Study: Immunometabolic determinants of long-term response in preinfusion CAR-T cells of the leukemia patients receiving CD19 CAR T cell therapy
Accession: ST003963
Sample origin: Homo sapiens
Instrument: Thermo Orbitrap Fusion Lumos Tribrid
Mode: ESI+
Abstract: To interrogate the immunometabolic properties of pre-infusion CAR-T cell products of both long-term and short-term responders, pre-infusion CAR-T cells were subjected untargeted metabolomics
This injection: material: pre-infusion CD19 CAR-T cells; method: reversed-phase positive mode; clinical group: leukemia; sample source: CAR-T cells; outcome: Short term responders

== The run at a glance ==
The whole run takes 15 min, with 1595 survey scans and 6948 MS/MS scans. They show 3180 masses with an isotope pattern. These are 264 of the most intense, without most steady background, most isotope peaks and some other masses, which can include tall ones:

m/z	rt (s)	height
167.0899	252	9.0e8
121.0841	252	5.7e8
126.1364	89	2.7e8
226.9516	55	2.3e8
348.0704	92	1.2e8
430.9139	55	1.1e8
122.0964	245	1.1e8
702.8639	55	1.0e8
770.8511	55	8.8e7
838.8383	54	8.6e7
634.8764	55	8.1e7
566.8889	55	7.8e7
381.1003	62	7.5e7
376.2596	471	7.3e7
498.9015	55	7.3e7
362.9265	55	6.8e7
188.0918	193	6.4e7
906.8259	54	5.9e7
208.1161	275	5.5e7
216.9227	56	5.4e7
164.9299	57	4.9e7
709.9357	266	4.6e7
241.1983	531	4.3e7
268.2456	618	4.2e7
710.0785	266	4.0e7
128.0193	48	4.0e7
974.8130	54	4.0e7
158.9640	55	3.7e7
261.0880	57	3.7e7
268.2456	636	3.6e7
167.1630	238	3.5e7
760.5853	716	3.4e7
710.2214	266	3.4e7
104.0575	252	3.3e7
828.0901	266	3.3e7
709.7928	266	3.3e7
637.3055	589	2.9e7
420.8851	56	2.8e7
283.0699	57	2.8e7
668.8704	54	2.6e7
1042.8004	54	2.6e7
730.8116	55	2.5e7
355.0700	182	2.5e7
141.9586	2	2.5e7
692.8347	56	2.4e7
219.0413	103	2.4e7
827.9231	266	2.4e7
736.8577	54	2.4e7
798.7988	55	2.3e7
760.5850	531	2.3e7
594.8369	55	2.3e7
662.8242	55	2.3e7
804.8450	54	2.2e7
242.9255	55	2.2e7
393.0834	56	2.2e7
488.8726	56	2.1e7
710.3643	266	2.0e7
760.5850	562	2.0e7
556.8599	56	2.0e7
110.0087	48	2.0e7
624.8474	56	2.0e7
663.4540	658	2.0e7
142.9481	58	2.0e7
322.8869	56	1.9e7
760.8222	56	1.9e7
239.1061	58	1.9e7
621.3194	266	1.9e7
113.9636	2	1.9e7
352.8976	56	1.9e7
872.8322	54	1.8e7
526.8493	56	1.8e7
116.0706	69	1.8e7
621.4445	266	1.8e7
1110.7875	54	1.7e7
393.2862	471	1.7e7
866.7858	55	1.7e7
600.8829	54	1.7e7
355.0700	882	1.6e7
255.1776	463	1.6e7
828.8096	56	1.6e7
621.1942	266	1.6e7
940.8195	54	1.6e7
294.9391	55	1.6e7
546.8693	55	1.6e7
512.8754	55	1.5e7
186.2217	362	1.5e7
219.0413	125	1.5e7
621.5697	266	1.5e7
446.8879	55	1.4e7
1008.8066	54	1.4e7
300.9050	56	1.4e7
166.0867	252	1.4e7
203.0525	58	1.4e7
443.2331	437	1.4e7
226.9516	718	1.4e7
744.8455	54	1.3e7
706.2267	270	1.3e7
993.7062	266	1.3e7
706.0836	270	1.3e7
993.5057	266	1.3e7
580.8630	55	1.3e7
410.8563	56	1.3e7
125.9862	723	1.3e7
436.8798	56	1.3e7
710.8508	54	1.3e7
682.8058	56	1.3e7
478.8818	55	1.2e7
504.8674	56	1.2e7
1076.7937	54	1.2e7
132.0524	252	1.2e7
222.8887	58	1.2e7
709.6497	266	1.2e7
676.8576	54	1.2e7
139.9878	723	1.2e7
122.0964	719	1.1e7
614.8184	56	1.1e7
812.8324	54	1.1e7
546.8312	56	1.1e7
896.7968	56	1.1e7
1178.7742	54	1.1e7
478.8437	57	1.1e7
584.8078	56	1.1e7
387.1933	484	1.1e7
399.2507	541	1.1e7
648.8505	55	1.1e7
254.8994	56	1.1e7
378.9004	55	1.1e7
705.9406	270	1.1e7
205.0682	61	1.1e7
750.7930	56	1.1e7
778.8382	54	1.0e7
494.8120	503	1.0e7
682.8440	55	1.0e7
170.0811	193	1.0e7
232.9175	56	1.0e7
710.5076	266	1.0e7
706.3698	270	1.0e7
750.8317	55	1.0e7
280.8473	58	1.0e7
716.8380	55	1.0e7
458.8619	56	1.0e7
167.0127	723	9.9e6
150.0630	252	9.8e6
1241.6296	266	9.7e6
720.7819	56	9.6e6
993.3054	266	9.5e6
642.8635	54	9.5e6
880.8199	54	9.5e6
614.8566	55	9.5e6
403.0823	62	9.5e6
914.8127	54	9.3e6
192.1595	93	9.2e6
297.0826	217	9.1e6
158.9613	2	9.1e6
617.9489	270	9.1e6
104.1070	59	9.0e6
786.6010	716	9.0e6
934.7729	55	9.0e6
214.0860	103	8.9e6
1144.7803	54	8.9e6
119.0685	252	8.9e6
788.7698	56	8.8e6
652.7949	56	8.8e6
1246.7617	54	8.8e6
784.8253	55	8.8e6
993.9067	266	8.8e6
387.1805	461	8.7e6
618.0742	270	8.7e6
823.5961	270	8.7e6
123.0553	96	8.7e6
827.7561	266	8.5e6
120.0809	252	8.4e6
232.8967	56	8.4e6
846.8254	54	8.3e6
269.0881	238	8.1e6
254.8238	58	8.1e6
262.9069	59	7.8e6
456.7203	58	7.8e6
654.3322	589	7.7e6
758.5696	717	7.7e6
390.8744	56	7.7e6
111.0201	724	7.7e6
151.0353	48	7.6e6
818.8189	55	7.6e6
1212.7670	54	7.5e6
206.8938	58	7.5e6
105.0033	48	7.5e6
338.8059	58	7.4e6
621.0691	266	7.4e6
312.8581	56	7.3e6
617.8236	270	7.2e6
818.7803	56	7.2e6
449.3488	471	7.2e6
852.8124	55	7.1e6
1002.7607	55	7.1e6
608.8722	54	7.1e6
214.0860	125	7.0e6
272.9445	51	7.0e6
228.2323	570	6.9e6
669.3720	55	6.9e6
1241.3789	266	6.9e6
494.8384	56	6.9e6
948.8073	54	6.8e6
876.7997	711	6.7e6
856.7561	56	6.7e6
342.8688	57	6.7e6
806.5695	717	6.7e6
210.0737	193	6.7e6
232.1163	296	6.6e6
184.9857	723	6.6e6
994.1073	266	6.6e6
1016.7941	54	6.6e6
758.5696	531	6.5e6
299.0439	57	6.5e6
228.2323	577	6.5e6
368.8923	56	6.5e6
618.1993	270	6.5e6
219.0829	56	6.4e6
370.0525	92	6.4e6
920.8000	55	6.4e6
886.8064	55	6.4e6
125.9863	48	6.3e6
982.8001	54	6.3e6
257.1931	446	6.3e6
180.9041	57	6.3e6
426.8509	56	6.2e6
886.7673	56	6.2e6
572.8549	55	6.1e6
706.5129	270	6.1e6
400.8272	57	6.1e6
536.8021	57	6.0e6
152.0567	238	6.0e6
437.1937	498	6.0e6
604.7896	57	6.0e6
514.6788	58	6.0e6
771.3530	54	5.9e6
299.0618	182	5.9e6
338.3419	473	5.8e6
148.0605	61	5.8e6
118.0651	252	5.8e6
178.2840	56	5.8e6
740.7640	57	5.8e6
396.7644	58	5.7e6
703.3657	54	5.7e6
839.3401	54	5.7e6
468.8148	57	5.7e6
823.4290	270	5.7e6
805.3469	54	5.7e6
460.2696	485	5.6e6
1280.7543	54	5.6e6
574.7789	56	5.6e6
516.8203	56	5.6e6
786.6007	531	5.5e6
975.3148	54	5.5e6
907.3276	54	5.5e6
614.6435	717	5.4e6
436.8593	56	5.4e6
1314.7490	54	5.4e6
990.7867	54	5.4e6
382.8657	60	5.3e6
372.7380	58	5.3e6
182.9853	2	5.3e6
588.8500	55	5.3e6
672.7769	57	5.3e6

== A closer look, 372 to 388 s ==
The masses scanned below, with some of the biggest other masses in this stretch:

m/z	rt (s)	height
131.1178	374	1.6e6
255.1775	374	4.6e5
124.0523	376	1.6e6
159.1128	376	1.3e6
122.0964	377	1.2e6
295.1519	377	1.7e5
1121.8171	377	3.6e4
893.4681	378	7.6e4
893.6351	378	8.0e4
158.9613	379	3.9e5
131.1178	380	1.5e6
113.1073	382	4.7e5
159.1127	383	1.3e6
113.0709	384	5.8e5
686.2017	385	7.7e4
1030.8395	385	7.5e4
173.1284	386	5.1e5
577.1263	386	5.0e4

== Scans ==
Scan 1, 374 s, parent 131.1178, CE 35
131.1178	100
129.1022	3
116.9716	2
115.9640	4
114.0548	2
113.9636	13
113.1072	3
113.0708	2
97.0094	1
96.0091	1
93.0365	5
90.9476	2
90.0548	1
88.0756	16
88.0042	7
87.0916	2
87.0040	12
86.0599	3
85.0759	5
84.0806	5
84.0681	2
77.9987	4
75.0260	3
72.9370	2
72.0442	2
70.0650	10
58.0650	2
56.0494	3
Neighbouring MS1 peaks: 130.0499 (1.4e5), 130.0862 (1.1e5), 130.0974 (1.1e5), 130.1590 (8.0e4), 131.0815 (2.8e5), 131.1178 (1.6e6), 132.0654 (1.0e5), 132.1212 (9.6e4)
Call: Ion formula C6H15N2O+; adduct and structure open. Possibly formed in the source.

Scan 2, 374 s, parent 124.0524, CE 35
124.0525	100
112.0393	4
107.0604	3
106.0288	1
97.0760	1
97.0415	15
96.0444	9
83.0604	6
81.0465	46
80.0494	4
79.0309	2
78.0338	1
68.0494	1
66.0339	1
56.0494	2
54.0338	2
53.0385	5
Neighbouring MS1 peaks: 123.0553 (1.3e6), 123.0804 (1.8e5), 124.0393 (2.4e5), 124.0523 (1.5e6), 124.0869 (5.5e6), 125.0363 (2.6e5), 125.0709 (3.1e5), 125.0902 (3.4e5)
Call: Ion formula C5H11KN+; adduct and structure open. This ion alone may not settle the call. The spectrum may be mixed.

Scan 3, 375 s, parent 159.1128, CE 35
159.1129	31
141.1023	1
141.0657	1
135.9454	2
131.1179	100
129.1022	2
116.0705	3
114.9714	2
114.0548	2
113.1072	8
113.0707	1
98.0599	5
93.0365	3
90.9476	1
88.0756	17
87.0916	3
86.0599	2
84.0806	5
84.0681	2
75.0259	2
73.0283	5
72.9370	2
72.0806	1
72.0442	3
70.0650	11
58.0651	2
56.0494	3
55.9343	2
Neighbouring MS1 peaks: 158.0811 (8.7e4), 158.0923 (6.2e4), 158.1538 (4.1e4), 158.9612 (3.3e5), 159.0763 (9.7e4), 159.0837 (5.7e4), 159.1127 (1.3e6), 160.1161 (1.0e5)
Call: Likely 4-(2-hydroxyethyl)piperazine-1-carbaldehyde, O=CN1CCN(CCO)CC1 (C7H14N2O2, [M+H]+). Class: Diazinanes.
Candidates for C7H14N2O2 [M+H]+, with the chance of each: 4-(2-hydroxyethyl)piperazine-1-carbaldehyde, O=CN1CCN(CCO)CC1 0.73; 1-(2-hydroxyethyl)-3-methylpiperazin-2-one, CC1NCCN(CCO)C1=O 0.03; not listed 0.24
Peak formulas, by exact mass: 159.1129 = C7H15N2O2+ precursor; 131.1179 = C6H15N2O+ (CO lost); 113.1072 = C6H13N2+ (CH2O2 lost); 98.0599 = C5H8NO+ (C2H7NO lost); 88.0756 = C4H10NO+ (C3H5NO lost); 84.0806 = C5H10N+ (C2H5NO2 lost); 73.0283 = C3H5O2+ (C4H10N2 lost); 70.0650 = C4H8N+ (C3H7NO2 lost)

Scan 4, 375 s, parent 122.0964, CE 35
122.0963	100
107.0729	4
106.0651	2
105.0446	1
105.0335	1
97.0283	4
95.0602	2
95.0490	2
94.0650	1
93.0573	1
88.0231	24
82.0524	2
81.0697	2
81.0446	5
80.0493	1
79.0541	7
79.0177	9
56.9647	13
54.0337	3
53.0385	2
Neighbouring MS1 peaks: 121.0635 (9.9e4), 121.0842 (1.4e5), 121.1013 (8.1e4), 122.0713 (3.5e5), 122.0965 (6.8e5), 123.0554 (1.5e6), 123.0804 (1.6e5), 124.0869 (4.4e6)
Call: Likely formula C8H11N ([M+H]+, ion C8H12N+).

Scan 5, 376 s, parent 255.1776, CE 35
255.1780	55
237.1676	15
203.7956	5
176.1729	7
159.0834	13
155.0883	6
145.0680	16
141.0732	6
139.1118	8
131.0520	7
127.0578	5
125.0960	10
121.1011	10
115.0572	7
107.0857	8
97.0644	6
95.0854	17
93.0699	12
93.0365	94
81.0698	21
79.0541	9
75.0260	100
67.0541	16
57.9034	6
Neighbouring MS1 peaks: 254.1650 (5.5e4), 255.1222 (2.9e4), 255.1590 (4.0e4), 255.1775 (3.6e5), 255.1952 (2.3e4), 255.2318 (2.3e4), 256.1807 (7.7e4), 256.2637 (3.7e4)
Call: Ranked ion formulas (unconfirmed): C15H27OS+, score 0.87. Under C15H27OS+: fragments: 237.1676 C15H25S+, 159.0834 C8H15OS+, 155.0883 C9H15S+, 145.0680 C7H13OS+, 141.0732 C8H13S+, 139.1118 C9H15O+, 131.0520 C6H11OS+, 127.0578 C7H11S+, 125.0960 C8H13O+, 121.1011 C9H13+, 115.0572 C6H11S+, 107.0857 C8H11+, 97.0644 C6H9O+, 95.0854 C7H11+, 93.0699 C7H9+, 93.0365 C3H9OS+, 81.0698 C6H9+, 79.0541 C6H7+, 75.0260 C3H7S+, 67.0541 C5H7+. Mass differences fit H2O to 237.1676.

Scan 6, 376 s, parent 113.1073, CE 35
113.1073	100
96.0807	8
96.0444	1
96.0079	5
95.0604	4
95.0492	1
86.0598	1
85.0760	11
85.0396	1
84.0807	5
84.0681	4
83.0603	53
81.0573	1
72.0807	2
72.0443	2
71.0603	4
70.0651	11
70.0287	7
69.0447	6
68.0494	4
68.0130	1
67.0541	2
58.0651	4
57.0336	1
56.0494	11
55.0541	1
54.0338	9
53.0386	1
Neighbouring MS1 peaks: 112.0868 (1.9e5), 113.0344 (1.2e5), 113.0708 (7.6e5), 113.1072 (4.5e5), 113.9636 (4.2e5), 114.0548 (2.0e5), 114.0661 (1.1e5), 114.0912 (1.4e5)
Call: Tentatively 1,4-Diazabicyclo[2.2.2]octane, C1CN2CCN1CC2 or a related isomer (C6H12N2, [M+H]+). The spectrum may be mixed.
Candidates for C6H12N2 [M+H]+, with the chance of each: 1,4-Diazabicyclo[2.2.2]octane, C1CN2CCN1CC2 0.28; not listed 0.72
Peak formulas, by exact mass: 113.1073 = C6H13N2+ precursor; 96.0807 = C6H10N+ (NH3 lost); 85.0760 = C4H9N2+ (C2H4 lost); 84.0807 = C5H10N+ (CH3N lost); 83.0603 = C4H7N2+ (C2H6 lost); 71.0603 = C3H7N2+ (C3H6 lost); 70.0651 = C4H8N+ (C2H5N lost); 69.0447 = C3H5N2+ (C3H8 lost); 68.0494 = C4H6N+ (C2H7N lost); 58.0651 = C3H8N+ (C3H5N lost); 56.0494 = C3H6N+ (C3H7N lost); 54.0338 = C3H4N+ (C3H9N lost)

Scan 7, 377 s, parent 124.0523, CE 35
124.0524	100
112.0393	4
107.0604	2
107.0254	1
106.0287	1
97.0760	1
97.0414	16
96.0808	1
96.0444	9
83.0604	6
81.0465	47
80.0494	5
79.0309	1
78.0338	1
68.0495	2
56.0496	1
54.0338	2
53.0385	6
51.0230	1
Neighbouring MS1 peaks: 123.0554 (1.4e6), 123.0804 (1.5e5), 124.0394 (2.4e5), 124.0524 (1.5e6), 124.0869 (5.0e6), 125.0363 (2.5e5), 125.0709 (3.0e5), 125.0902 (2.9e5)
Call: Tentative composition C5H11KN+. This ion alone may not settle the call. The spectrum may be mixed.

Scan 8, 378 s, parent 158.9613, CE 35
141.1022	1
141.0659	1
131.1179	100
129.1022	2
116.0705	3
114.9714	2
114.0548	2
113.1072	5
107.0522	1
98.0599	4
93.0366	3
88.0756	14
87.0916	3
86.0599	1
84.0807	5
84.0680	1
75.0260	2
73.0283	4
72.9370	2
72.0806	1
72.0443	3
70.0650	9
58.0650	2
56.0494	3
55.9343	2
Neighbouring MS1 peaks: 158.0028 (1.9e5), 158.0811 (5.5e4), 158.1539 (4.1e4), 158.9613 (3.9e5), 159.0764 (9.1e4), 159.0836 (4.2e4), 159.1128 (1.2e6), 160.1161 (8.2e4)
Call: Probably not a sample metabolite as such: iron adduct ion, FeC3H5NO3+. A better scan would help confirm this. The spectrum may be mixed.

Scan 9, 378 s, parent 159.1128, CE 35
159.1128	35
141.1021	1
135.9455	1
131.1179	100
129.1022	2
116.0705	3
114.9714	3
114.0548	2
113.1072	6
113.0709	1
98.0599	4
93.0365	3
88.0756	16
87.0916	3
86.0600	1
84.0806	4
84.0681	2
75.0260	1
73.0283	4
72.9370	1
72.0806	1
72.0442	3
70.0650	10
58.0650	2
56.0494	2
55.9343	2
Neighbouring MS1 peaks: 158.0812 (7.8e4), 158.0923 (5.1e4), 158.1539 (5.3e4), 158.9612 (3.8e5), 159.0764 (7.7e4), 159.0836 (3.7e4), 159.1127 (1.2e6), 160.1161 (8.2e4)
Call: Likely 4-(2-hydroxyethyl)piperazine-1-carbaldehyde, O=CN1CCN(CCO)CC1 (C7H14N2O2, [M+H]+). Class: Diazinanes.
Candidates for C7H14N2O2 [M+H]+, with the chance of each: 4-(2-hydroxyethyl)piperazine-1-carbaldehyde, O=CN1CCN(CCO)CC1 0.73; 1-(2-hydroxyethyl)-3-methylpiperazin-2-one, CC1NCCN(CCO)C1=O 0.03; not listed 0.24
Peak formulas, by exact mass: 159.1128 = C7H15N2O2+ precursor; 131.1179 = C6H15N2O+ (CO lost); 113.1072 = C6H13N2+ (CH2O2 lost); 88.0756 = C4H10NO+ (C3H5NO lost); 70.0650 = C4H8N+ (C3H7NO2 lost)

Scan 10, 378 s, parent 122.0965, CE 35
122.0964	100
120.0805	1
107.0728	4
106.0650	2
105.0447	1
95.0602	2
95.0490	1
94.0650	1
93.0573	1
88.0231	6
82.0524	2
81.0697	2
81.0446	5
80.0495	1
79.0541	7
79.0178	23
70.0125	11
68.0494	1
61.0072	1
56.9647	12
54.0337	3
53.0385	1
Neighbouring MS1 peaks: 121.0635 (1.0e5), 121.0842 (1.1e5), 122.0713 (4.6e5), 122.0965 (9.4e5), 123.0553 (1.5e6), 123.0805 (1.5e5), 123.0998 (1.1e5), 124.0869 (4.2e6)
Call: Likely formula C8H11N ([M+H]+, ion C8H12N+).

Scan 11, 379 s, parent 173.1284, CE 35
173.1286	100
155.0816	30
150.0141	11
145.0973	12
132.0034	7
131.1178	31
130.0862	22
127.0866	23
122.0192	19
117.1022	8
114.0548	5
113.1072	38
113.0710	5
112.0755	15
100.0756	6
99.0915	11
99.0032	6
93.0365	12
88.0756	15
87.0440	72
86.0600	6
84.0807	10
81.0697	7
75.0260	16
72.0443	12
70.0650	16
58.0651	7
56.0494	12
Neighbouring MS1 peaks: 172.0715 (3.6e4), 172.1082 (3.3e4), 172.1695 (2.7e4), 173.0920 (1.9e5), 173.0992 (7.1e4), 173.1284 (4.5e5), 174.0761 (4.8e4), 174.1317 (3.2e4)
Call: Likely formula C8H16N2O2 ([M+H]+, ion C8H17N2O2+).
Candidates for C8H16N2O2 [M+H]+, with the chance of each: 2-piperazin-1-ylethyl acetate, CC(=O)OCCN1CCNCC1 0.22; 1-[4-(2-hydroxyethyl)piperazin-1-yl]ethanone, CC(=O)N1CCN(CCO)CC1 0.06; not listed 0.72
Peak formulas, by exact mass: 173.1286 = C8H17N2O2+ precursor; 145.0973 = C6H13N2O2+ (C2H4 lost); 131.1178 = C6H15N2O+ (C2H2O lost); 130.0862 = C6H12NO2+ (C2H5N lost); 127.0866 = C6H11N2O+ (C2H6O lost); 117.1022 = C5H13N2O+ (C3H4O lost); 114.0548 = C5H8NO2+ (C3H9N lost); 113.1072 = C6H13N2+ (C2H4O2 lost); 113.0710 = C5H9N2O+ (C3H8O lost); 112.0755 = C6H10NO+ (C2H7NO lost); 100.0756 = C5H10NO+ (C3H7NO lost); 99.0915 = C5H11N2+ (C3H6O2 lost); 88.0756 = C4H10NO+ (C4H7NO lost); 87.0440 = C4H7O2+ (C4H10N2 lost); 86.0600 = C4H8NO+ (C4H9NO lost); 84.0807 = C5H10N+ (C3H7NO2 lost); 81.0697 = C6H9+ (C2H8N2O2 lost); 72.0443 = C3H6NO+; 70.0650 = C4H8N+; 58.0651 = C3H8N+; 56.0494 = C3H6N+

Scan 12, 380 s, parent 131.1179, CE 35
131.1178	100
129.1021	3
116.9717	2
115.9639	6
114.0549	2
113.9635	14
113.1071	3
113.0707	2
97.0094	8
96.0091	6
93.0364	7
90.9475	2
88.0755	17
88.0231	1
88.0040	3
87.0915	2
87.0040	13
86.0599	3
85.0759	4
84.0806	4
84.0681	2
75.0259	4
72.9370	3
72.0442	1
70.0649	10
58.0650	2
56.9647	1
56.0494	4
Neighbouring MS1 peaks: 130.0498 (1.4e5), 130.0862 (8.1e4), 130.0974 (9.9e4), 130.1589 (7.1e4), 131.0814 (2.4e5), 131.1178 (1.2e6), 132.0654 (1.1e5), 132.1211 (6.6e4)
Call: Ion formula C6H15N2O+; adduct and structure open. Possibly formed in the source.

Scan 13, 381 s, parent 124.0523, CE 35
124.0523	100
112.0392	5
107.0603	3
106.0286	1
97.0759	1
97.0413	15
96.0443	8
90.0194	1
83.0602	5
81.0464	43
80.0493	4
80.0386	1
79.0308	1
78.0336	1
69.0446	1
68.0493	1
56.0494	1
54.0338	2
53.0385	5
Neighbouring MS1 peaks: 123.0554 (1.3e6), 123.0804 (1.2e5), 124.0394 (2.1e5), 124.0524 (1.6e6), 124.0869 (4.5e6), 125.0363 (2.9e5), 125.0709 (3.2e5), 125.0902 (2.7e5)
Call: Tentative composition C5H11KN+. This ion alone may not settle the call. The spectrum may be mixed.

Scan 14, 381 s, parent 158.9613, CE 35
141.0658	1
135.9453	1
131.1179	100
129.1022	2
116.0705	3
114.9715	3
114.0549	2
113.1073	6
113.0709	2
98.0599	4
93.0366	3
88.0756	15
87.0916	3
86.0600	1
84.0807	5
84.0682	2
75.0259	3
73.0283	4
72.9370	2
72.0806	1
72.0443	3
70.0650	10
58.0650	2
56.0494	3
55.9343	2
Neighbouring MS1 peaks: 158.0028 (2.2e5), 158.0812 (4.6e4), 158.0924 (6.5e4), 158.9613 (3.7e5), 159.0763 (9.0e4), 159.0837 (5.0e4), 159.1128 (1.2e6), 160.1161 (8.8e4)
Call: Probably not a sample metabolite as such: iron adduct ion, FeC3H5NO3+. A better scan would help confirm this. The spectrum may be mixed.

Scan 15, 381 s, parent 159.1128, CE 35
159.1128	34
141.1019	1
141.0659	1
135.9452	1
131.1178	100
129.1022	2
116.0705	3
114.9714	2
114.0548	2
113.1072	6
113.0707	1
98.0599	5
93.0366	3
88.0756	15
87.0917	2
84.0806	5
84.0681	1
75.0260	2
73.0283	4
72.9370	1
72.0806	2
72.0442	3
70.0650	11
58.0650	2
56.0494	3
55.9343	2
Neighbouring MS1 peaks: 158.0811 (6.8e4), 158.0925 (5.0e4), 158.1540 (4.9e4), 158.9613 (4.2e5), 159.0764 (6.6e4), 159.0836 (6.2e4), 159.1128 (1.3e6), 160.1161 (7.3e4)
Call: Likely 4-(2-hydroxyethyl)piperazine-1-carbaldehyde, O=CN1CCN(CCO)CC1 (C7H14N2O2, [M+H]+).
Candidates for C7H14N2O2 [M+H]+, with the chance of each: 4-(2-hydroxyethyl)piperazine-1-carbaldehyde, O=CN1CCN(CCO)CC1 0.74; 1-(2-hydroxyethyl)-3-methylpiperazin-2-one, CC1NCCN(CCO)C1=O 0.03; not listed 0.23
Peak formulas, by exact mass: 159.1128 = C7H15N2O2+ precursor; 131.1178 = C6H15N2O+ (CO lost); 113.1072 = C6H13N2+ (CH2O2 lost); 98.0599 = C5H8NO+ (C2H7NO lost); 88.0756 = C4H10NO+ (C3H5NO lost); 84.0806 = C5H10N+ (C2H5NO2 lost); 73.0283 = C3H5O2+ (C4H10N2 lost); 70.0650 = C4H8N+ (C3H7NO2 lost)

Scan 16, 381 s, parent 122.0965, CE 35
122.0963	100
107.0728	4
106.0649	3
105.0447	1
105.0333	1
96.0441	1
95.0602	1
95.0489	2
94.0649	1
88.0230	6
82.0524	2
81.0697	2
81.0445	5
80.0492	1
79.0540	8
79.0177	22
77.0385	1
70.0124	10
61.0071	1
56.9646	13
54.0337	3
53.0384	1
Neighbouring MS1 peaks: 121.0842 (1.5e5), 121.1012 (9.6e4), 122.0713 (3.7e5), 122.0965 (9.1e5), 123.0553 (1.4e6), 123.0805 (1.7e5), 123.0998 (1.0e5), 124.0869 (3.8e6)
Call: Likely formula C8H11N ([M+H]+, ion C8H12N+).

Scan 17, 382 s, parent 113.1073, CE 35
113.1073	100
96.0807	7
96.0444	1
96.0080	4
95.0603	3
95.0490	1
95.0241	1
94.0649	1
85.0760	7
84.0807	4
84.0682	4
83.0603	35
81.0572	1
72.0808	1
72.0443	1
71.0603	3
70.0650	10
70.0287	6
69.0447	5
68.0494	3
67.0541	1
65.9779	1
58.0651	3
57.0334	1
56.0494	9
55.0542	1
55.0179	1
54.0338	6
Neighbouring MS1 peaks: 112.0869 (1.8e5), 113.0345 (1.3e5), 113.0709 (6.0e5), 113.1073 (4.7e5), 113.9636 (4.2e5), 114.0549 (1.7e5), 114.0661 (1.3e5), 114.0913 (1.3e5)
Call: Tentatively 1,4-Diazabicyclo[2.2.2]octane, C1CN2CCN1CC2 or a related isomer (C6H12N2, [M+H]+). The spectrum may be mixed.
Candidates for C6H12N2 [M+H]+, with the chance of each: 1,4-Diazabicyclo[2.2.2]octane, C1CN2CCN1CC2 0.28; not listed 0.72
Peak formulas, by exact mass: 113.1073 = C6H13N2+ precursor; 96.0807 = C6H10N+ (NH3 lost); 85.0760 = C4H9N2+ (C2H4 lost); 84.0807 = C5H10N+ (CH3N lost); 83.0603 = C4H7N2+ (C2H6 lost); 71.0603 = C3H7N2+ (C3H6 lost); 70.0650 = C4H8N+ (C2H5N lost); 69.0447 = C3H5N2+ (C3H8 lost); 68.0494 = C4H6N+ (C2H7N lost); 58.0651 = C3H8N+ (C3H5N lost); 56.0494 = C3H6N+ (C3H7N lost); 54.0338 = C3H4N+ (C3H9N lost)

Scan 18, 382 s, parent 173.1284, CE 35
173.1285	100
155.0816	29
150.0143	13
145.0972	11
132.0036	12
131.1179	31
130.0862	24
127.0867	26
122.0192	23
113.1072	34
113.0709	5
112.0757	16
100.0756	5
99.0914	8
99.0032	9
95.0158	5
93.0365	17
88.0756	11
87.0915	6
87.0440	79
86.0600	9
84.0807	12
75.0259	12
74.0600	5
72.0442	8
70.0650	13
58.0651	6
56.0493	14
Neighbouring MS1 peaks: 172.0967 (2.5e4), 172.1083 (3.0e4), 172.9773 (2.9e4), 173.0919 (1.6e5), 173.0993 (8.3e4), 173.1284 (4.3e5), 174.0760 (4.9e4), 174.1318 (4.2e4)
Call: Likely formula C8H16N2O2 ([M+H]+, ion C8H17N2O2+).
Candidates for C8H16N2O2 [M+H]+, with the chance of each: 2-piperazin-1-ylethyl acetate, CC(=O)OCCN1CCNCC1 0.22; 1-[4-(2-hydroxyethyl)piperazin-1-yl]ethanone, CC(=O)N1CCN(CCO)CC1 0.06; not listed 0.72
Peak formulas, by exact mass: 173.1285 = C8H17N2O2+ precursor; 145.0972 = C6H13N2O2+ (C2H4 lost); 131.1179 = C6H15N2O+ (C2H2O lost); 130.0862 = C6H12NO2+ (C2H5N lost); 127.0867 = C6H11N2O+ (C2H6O lost); 113.1072 = C6H13N2+ (C2H4O2 lost); 113.0709 = C5H9N2O+ (C3H8O lost); 112.0757 = C6H10NO+ (C2H7NO lost); 100.0756 = C5H10NO+ (C3H7NO lost); 99.0914 = C5H11N2+ (C3H6O2 lost); 88.0756 = C4H10NO+ (C4H7NO lost); 87.0915 = C4H11N2+ (C4H6O2 lost); 87.0440 = C4H7O2+ (C4H10N2 lost); 86.0600 = C4H8NO+ (C4H9NO lost); 84.0807 = C5H10N+ (C3H7NO2 lost); 74.0600 = C3H8NO+ (C5H9NO lost); 72.0442 = C3H6NO+; 70.0650 = C4H8N+; 58.0651 = C3H8N+; 56.0493 = C3H6N+

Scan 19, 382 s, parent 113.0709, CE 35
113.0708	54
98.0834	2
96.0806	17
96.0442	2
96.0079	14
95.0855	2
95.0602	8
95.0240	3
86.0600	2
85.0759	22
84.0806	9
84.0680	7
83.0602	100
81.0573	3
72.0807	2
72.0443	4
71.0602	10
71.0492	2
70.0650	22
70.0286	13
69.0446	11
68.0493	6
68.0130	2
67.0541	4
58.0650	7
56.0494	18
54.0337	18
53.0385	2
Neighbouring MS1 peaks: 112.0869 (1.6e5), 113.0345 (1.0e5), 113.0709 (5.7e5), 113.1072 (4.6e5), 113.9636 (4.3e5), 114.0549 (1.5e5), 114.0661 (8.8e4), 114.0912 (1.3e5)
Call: Likely formula C5H8N2O ([M+H]+, ion C5H9N2O+). The spectrum may be mixed.
Peak formulas, by exact mass: 113.0708 = C5H9N2O+ precursor; 95.0602 = C5H7N2+ (H2O lost); 85.0759 = C4H9N2+ (CO lost); 83.0602 = C4H7N2+ (CH2O lost); 71.0602 = C3H7N2+ (C2H2O lost); 70.0650 = C4H8N+ (HNCO lost); 70.0286 = C3H4NO+ (C2H5N lost); 69.0446 = C3H5N2+ (C2H4O lost); 68.0493 = C4H6N+ (CH3NO lost); 58.0650 = C3H8N+ (C2HNO lost); 56.0494 = C3H6N+ (C2H3NO lost); 54.0337 = C3H4N+ (C2H5NO lost)

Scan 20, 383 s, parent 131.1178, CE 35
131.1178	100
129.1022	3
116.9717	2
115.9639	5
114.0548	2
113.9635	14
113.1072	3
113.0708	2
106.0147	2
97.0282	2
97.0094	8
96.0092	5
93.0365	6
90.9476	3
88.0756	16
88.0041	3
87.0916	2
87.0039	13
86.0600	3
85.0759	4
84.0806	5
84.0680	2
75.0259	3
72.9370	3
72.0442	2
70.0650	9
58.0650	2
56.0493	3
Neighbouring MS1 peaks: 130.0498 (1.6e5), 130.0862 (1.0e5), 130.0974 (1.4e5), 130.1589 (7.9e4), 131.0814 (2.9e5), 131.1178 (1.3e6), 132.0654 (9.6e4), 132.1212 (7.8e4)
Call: Ion formula C6H15N2O+; adduct and structure open. Possibly formed in the source.

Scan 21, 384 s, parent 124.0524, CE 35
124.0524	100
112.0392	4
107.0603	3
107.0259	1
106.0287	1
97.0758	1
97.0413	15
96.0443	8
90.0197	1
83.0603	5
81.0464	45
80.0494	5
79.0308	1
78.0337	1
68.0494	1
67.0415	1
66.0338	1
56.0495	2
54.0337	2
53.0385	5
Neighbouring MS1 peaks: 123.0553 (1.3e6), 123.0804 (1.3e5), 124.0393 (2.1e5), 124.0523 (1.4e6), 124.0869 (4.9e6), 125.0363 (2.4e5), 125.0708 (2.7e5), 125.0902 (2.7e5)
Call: Tentative composition C5H11KN+. This ion alone may not settle the call. The spectrum may be mixed.

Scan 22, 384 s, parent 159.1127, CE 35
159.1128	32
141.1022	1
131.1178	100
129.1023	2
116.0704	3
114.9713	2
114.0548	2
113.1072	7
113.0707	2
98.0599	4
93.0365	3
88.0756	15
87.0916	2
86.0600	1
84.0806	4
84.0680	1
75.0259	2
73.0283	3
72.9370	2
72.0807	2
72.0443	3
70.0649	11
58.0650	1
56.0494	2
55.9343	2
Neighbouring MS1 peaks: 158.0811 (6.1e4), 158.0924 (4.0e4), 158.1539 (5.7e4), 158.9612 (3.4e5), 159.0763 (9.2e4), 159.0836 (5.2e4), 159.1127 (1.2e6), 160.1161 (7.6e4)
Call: Likely 4-(2-hydroxyethyl)piperazine-1-carbaldehyde, O=CN1CCN(CCO)CC1 (C7H14N2O2, [M+H]+). Class: Diazinanes.
Candidates for C7H14N2O2 [M+H]+, with the chance of each: 4-(2-hydroxyethyl)piperazine-1-carbaldehyde, O=CN1CCN(CCO)CC1 0.74; 1-(2-hydroxyethyl)-3-methylpiperazin-2-one, CC1NCCN(CCO)C1=O 0.03; not listed 0.23
Peak formulas, by exact mass: 159.1128 = C7H15N2O2+ precursor; 131.1178 = C6H15N2O+ (CO lost); 113.1072 = C6H13N2+ (CH2O2 lost); 88.0756 = C4H10NO+ (C3H5NO lost); 84.0806 = C5H10N+ (C2H5NO2 lost); 70.0649 = C4H8N+ (C3H7NO2 lost)

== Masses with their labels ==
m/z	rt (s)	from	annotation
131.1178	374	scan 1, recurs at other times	probably C6H15N2O+ (perhaps background, or a peak's tail)
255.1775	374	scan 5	unknown
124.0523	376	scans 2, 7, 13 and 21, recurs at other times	probably C5H11KN+ (the spectrum may be mixed) (perhaps background, or a peak's tail)
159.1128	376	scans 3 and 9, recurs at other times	likely 4-(2-hydroxyethyl)piperazine-1-carbaldehyde, C7H14N2O2 [M+H]+, usually a lab contaminant (perhaps background, or a peak's tail)
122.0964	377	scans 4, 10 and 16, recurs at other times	probably C8H11N [M+H]+ (perhaps background, or a peak's tail)
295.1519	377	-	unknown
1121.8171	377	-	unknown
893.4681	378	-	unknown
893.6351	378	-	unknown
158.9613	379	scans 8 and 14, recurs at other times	probably an iron adduct ion (perhaps background, or a peak's tail)
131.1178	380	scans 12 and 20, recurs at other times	probably C6H15N2O+ (perhaps background, or a peak's tail)
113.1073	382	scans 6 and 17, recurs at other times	tentatively 1,4-Diazabicyclo[2.2.2]octane or an isomer, C6H12N2 [M+H]+ (the spectrum may be mixed), usually a lab contaminant (perhaps background, or a peak's tail)
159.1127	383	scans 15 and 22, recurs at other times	likely 4-(2-hydroxyethyl)piperazine-1-carbaldehyde, C7H14N2O2 [M+H]+, usually a lab contaminant (perhaps background, or a peak's tail)
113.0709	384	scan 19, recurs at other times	probably C5H8N2O [M+H]+ (the spectrum may be mixed) (perhaps background, or a peak's tail)
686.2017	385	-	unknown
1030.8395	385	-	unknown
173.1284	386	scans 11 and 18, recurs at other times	probably C8H16N2O2 [M+H]+ (perhaps background, or a peak's tail)
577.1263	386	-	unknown